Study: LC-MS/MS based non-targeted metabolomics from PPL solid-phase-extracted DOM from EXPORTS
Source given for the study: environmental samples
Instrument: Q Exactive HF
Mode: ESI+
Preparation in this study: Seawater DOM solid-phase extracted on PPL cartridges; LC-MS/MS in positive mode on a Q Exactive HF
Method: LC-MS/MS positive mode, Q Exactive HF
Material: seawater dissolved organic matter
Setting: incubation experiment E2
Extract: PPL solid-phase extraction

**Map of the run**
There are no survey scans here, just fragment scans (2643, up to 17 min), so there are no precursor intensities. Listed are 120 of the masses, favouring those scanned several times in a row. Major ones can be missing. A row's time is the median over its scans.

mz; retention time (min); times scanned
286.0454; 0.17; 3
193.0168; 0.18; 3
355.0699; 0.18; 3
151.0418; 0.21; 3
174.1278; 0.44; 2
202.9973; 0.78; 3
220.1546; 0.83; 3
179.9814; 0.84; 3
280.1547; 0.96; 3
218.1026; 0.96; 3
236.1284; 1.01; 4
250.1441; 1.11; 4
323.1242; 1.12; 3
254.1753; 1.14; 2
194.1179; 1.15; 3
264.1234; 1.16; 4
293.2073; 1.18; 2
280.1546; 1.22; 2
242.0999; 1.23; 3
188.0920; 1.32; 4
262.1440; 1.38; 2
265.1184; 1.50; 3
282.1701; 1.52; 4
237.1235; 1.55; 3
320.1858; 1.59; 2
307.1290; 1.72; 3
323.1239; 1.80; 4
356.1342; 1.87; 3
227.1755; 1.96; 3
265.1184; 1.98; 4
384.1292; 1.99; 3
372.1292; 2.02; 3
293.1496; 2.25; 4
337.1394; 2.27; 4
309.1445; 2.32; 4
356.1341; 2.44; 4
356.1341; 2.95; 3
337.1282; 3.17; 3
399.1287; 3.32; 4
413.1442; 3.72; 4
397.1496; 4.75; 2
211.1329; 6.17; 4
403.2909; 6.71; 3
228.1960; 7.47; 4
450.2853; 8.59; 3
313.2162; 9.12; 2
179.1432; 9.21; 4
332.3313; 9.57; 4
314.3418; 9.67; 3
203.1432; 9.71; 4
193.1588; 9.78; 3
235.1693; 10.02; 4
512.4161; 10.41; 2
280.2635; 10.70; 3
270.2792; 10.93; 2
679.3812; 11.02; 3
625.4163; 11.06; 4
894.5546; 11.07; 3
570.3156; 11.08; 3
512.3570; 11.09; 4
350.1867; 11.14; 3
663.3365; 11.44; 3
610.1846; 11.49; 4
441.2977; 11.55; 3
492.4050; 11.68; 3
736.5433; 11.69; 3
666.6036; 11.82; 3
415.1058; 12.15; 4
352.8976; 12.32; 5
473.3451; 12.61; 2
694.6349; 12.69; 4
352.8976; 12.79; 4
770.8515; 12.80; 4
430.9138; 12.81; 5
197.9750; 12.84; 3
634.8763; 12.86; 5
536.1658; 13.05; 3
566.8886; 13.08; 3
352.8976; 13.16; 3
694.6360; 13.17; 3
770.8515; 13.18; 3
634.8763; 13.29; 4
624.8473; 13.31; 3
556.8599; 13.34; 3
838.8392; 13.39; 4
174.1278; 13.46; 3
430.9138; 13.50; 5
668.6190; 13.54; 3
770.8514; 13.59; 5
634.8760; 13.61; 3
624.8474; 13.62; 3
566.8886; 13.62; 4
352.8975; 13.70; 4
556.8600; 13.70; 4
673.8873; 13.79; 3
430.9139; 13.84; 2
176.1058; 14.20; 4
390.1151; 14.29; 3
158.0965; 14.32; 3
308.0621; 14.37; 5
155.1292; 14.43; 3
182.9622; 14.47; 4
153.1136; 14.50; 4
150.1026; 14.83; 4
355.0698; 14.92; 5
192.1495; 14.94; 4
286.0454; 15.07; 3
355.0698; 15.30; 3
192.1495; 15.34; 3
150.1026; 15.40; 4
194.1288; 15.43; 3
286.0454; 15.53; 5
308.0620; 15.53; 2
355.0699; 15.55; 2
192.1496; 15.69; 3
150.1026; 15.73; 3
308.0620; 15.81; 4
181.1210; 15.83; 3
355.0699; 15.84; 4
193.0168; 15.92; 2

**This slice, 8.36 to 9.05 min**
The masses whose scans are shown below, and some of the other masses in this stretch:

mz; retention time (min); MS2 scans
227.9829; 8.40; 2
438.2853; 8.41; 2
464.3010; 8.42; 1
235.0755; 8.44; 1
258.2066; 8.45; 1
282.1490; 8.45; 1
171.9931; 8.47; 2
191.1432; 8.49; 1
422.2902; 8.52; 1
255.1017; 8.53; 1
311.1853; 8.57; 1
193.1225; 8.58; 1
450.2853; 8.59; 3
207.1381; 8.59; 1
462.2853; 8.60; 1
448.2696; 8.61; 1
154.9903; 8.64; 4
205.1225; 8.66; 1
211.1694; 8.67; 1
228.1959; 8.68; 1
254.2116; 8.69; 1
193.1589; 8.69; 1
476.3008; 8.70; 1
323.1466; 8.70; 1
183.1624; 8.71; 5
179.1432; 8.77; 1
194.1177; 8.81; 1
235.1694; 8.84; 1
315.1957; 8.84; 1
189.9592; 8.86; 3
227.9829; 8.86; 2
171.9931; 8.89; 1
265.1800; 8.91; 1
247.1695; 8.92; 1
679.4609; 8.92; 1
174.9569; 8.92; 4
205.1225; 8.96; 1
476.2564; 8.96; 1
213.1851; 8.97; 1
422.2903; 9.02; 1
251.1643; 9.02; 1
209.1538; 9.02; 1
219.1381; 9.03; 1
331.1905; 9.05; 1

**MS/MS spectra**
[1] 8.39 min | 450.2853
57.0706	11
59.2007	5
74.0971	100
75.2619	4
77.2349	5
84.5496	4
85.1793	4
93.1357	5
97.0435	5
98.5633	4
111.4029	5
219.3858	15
Tentative composition C25H40NO6+.
Annotated peaks:
- 74.0971: C4H12N+
- 57.0706: C4H9+

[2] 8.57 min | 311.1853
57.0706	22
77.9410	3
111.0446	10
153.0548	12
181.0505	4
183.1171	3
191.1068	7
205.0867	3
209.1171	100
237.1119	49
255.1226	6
Likely formula C17H26O5 ([M+H]+, ion C17H27O5+).
Annotated peaks:
- 255.1226: C13H19O5+ (C4H8 lost)
- 209.1171: C12H17O3+
- 191.1068: C12H15O2+
- 181.0505: C9H9O4+
- 153.0548: C8H9O3+
- 111.0446: C6H7O2+
- 57.0706: C4H9+

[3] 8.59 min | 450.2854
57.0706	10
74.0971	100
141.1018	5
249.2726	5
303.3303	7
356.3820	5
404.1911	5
Tentative composition C25H40NO6+. A better scan would help confirm this.
Annotated peaks:
- 57.0706: C4H9+

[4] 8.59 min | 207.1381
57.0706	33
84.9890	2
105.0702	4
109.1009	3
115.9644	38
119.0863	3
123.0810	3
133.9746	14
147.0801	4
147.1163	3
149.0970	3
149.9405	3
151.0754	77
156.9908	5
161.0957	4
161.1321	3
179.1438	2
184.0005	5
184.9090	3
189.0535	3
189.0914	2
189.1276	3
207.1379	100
Likely formula C13H18O2 ([M+H]+, ion C13H19O2+).
Annotated peaks:
- 207.1379: C13H19O2+ (precursor)
- 189.1276: C13H17O+ (H2O lost)
- 161.0957: C11H13O+ (C2H6O lost)
- 151.0754: C9H11O2+ (C4H8 lost)
- 147.1163: C11H15+ (C2H4O2 lost)
- 147.0801: C10H11O+ (C3H8O lost)
- 109.1009: C8H13+ (C5H6O2 lost)
- 105.0702: C8H9+
- 57.0706: C4H9+

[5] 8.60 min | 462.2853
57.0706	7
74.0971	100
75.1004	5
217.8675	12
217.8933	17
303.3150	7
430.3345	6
Small ions: 74.0971 C4H12N+. Tentative formulas, best first: C26H40NO6+, score 0.12. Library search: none.

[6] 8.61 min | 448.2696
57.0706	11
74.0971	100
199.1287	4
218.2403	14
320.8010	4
Tentative composition C25H38NO6+.
Annotated peaks:
- 74.0971: C4H12N+
- 57.0706: C4H9+

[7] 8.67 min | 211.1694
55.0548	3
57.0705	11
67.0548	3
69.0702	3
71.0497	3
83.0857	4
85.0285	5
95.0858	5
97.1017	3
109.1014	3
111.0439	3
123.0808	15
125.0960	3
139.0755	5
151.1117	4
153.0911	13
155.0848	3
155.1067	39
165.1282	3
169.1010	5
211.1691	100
Likely formula C13H22O2 ([M+H]+, ion C13H23O2+).
Annotated peaks:
- 211.1691: C13H23O2+ (precursor)
- 165.1282: C11H17O+ (C2H6O lost)
- 155.1067: C9H15O2+ (C4H8 lost)
- 153.0911: C9H13O2+ (C4H10 lost)
- 151.1117: C10H15O+ (C3H8O lost)
- 139.0755: C8H11O2+ (C5H12 lost)
- 125.0960: C8H13O+ (C5H10O lost)
- 123.0808: C8H11O+ (C5H12O lost)
- 111.0439: C6H7O2+
- 109.1014: C8H13+
- 97.1017: C7H13+
- 95.0858: C7H11+
- 85.0285: C4H5O2+
- 83.0857: C6H11+
- 71.0497: C4H7O+
- 69.0702: C5H9+
- 67.0548: C5H7+
- 57.0705: C4H9+
- 55.0548: C4H7+

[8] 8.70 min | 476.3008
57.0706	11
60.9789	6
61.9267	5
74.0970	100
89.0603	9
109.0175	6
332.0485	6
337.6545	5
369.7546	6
Ion formula C27H42NO6+; adduct and structure open. A better scan would help confirm this.
Annotated peaks:
- 57.0706: C4H9+

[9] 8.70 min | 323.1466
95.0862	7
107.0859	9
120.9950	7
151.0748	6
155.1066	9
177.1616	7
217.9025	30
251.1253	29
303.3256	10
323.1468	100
Ion formula C15H24NaO6+; adduct and structure open. A better scan would help confirm this.
Possible structures for C15H24O6 [M+Na]+ (probability):
- 2-[2-(2-prop-2-enoyloxypropoxy)propoxy]propyl prop-2-enoate, C=CC(=O)OCC(C)OCC(C)OCC(C)OC(=O)C=C: 10%
- not listed: 90%
Annotated peaks:
- 323.1468: C15H24NaO6+ (precursor)
- 251.1253: C12H20NaO4+ (C3H4O2 lost)
- 155.1066: C9H15O2+
- 107.0859: C8H11+
- 95.0862: C7H11+

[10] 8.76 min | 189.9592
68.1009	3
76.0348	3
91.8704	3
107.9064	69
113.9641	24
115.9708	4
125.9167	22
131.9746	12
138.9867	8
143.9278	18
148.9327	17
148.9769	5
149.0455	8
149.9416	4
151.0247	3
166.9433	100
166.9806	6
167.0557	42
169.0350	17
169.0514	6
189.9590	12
Likely inorganic or metal-containing ion.

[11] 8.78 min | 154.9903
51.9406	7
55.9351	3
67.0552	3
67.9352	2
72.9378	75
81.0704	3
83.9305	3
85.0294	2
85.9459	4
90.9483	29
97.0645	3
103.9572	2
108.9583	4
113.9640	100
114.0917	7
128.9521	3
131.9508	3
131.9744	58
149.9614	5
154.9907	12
Likely inorganic or metal-containing ion.

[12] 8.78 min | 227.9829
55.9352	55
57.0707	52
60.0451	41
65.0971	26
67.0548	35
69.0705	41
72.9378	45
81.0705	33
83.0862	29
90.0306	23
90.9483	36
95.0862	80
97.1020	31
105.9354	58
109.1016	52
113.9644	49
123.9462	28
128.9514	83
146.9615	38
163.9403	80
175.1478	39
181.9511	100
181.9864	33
Reads as iron adduct ion (FeC6H8N2O4+).

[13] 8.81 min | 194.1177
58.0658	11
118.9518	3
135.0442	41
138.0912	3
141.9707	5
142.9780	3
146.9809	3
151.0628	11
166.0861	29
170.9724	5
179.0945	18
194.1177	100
Ion formula C11H16NO2+; adduct and structure open.
Possible structures (probability):
- Ethyl 4-(dimethylamino)benzoate, CCOC(=O)c1ccc(N(C)C)cc1 as [M+H]+: 23%
- 2-ethoxy-4-[1-hydroxy-2-(methylamino)ethyl]phenol, CCOc1cc(C(O)CNC)ccc1O as [M+H-H2O]+: 7%
- not listed: 70%
Annotated peaks:
- 194.1177: C11H16NO2+ (precursor)
- 179.0945: C10H13NO2+•
- 166.0861: C9H12NO2+ (C2H4 lost)
- 151.0628: C8H9NO2+•
- 138.0912: C8H12NO+ (C3H4O lost)
- 135.0442: C8H7O2+ (C3H9N lost)
- 58.0658: C3H8N+

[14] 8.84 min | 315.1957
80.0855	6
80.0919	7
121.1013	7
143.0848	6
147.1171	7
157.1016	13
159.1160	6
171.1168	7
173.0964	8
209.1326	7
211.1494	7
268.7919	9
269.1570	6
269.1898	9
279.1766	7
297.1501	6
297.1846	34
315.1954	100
Likely formula C20H26O3 ([M+H]+, ion C20H27O3+).

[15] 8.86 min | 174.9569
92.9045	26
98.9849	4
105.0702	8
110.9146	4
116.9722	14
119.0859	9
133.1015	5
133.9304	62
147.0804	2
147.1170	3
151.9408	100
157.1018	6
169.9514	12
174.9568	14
Likely inorganic or metal-containing ion.

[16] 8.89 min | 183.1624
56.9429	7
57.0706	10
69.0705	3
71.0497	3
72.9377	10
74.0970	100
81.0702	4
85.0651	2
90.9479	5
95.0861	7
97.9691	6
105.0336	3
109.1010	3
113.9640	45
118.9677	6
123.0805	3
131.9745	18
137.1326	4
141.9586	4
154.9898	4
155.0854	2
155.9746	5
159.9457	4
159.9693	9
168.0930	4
Small ions: 74.0970 C4H12N+. No confident formula. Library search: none.

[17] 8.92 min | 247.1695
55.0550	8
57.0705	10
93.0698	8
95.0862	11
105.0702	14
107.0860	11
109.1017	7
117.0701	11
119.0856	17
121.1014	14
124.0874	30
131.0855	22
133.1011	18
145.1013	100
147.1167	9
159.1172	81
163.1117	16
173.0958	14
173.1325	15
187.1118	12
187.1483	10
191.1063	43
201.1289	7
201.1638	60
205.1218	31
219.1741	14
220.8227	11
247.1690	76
Ion formula C16H23O2+; adduct and structure open.
Annotated peaks:
- 247.1690: C16H23O2+ (precursor)
- 219.1741: C15H23O+ (CO lost)
- 201.1638: C15H21+ (CH2O2 lost)
- 201.1289: C14H17O+ (C2H6O lost)
- 187.1483: C14H19+ (C2H4O2 lost)
- 187.1118: C13H15O+ (C3H8O lost)
- 173.1325: C13H17+ (C3H6O2 lost)
- 173.0958: C12H13O+ (C4H10O lost)
- 163.1117: C11H15O+ (C5H8O lost)
- 159.1172: C12H15+ (C4H8O2 lost)
- 147.1167: C11H15+
- 145.1013: C11H13+
- 133.1011: C10H13+
- 131.0855: C10H11+
- 121.1014: C9H13+
- 119.0856: C9H11+
- 117.0701: C9H9+
- 109.1017: C8H13+
- 107.0860: C8H11+
- 105.0702: C8H9+
- 95.0862: C7H11+
- 93.0698: C7H9+
- 57.0705: C4H9+
- 55.0550: C4H7+

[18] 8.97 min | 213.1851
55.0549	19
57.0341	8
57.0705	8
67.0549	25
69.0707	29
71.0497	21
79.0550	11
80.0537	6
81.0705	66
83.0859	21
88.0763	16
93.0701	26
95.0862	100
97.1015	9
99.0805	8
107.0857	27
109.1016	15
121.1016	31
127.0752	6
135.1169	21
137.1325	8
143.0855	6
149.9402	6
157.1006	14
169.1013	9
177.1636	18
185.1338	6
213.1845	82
Likely formula C13H24O2 ([M+H]+, ion C13H25O2+).
Annotated peaks:
- 213.1845: C13H25O2+ (precursor)
- 177.1636: C13H21+ (2 H2O lost)
- 137.1325: C10H17+ (C3H8O2 lost)
- 135.1169: C10H15+
- 127.0752: C7H11O2+ (C6H14 lost)
- 109.1016: C8H13+
- 107.0857: C8H11+
- 99.0805: C6H11O+
- 97.1015: C7H13+
- 95.0862: C7H11+
- 93.0701: C7H9+
- 83.0859: C6H11+
- 81.0705: C6H9+
- 79.0550: C6H7+
- 71.0497: C4H7O+
- 69.0707: C5H9+
- 67.0549: C5H7+
- 57.0705: C4H9+
- 57.0341: C3H5O+
- 55.0549: C4H7+

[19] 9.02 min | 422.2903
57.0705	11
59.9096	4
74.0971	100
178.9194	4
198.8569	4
Ion formula C24H40NO5+; adduct and structure open.
Annotated peaks:
- 74.0971: C4H12N+
- 57.0705: C4H9+

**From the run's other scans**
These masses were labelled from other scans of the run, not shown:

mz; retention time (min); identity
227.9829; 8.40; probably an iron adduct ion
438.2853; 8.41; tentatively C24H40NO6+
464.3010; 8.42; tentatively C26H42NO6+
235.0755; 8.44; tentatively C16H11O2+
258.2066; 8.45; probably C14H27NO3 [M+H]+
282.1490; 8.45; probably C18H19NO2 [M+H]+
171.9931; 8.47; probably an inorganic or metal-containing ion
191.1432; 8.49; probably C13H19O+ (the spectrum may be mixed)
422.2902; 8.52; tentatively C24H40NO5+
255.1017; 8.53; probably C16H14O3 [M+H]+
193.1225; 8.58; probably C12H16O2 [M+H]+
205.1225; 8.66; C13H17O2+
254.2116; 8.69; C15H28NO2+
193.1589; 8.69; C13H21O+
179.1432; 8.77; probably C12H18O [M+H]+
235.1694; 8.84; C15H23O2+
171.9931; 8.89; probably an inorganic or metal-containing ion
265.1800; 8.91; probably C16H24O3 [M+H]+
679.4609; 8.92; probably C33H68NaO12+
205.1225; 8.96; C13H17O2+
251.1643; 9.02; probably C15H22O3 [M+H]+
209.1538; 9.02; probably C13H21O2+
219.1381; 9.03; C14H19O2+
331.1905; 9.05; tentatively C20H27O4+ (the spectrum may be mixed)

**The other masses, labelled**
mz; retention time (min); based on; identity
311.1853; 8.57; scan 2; probably C17H26O5 [M+H]+
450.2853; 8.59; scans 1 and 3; tentatively C25H40NO6+
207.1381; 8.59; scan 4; probably C13H18O2 [M+H]+
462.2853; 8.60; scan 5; unassigned
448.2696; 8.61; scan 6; tentatively C25H38NO6+
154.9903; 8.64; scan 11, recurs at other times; probably an inorganic or metal-containing ion (perhaps background, or a peak's tail)
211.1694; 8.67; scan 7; probably C13H22O2 [M+H]+
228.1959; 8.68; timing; probably [M+NH4]+ of the molecule that gives 211.1694 (C13H22O2)
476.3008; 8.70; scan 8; probably C27H42NO6+
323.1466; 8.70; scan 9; probably C15H24NaO6+
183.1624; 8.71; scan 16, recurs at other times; unassigned (perhaps background, or a peak's tail)
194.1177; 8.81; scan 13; C11H16NO2+
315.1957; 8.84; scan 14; probably C20H26O3 [M+H]+
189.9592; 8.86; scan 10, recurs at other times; probably an inorganic or metal-containing ion (perhaps background, or a peak's tail)
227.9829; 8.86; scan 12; probably an iron adduct ion
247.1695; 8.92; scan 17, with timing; probably [M+H-H2O]+ of the molecule that gives 265.1800 (C16H24O3)
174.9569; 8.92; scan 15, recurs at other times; probably an inorganic or metal-containing ion (perhaps background, or a peak's tail)
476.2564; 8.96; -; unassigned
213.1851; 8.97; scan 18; probably C13H24O2 [M+H]+
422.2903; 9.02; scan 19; C24H40NO5+

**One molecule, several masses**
- At 8.67 min, 2 masses probably come from one molecule, C13H22O2: 211.1694 [M+H]+ and 228.1959 [M+NH4]+.
- At 8.91 min, 2 masses probably come from one molecule, C16H24O3: 265.1800 [M+H]+ and 247.1695 [M+H-H2O]+.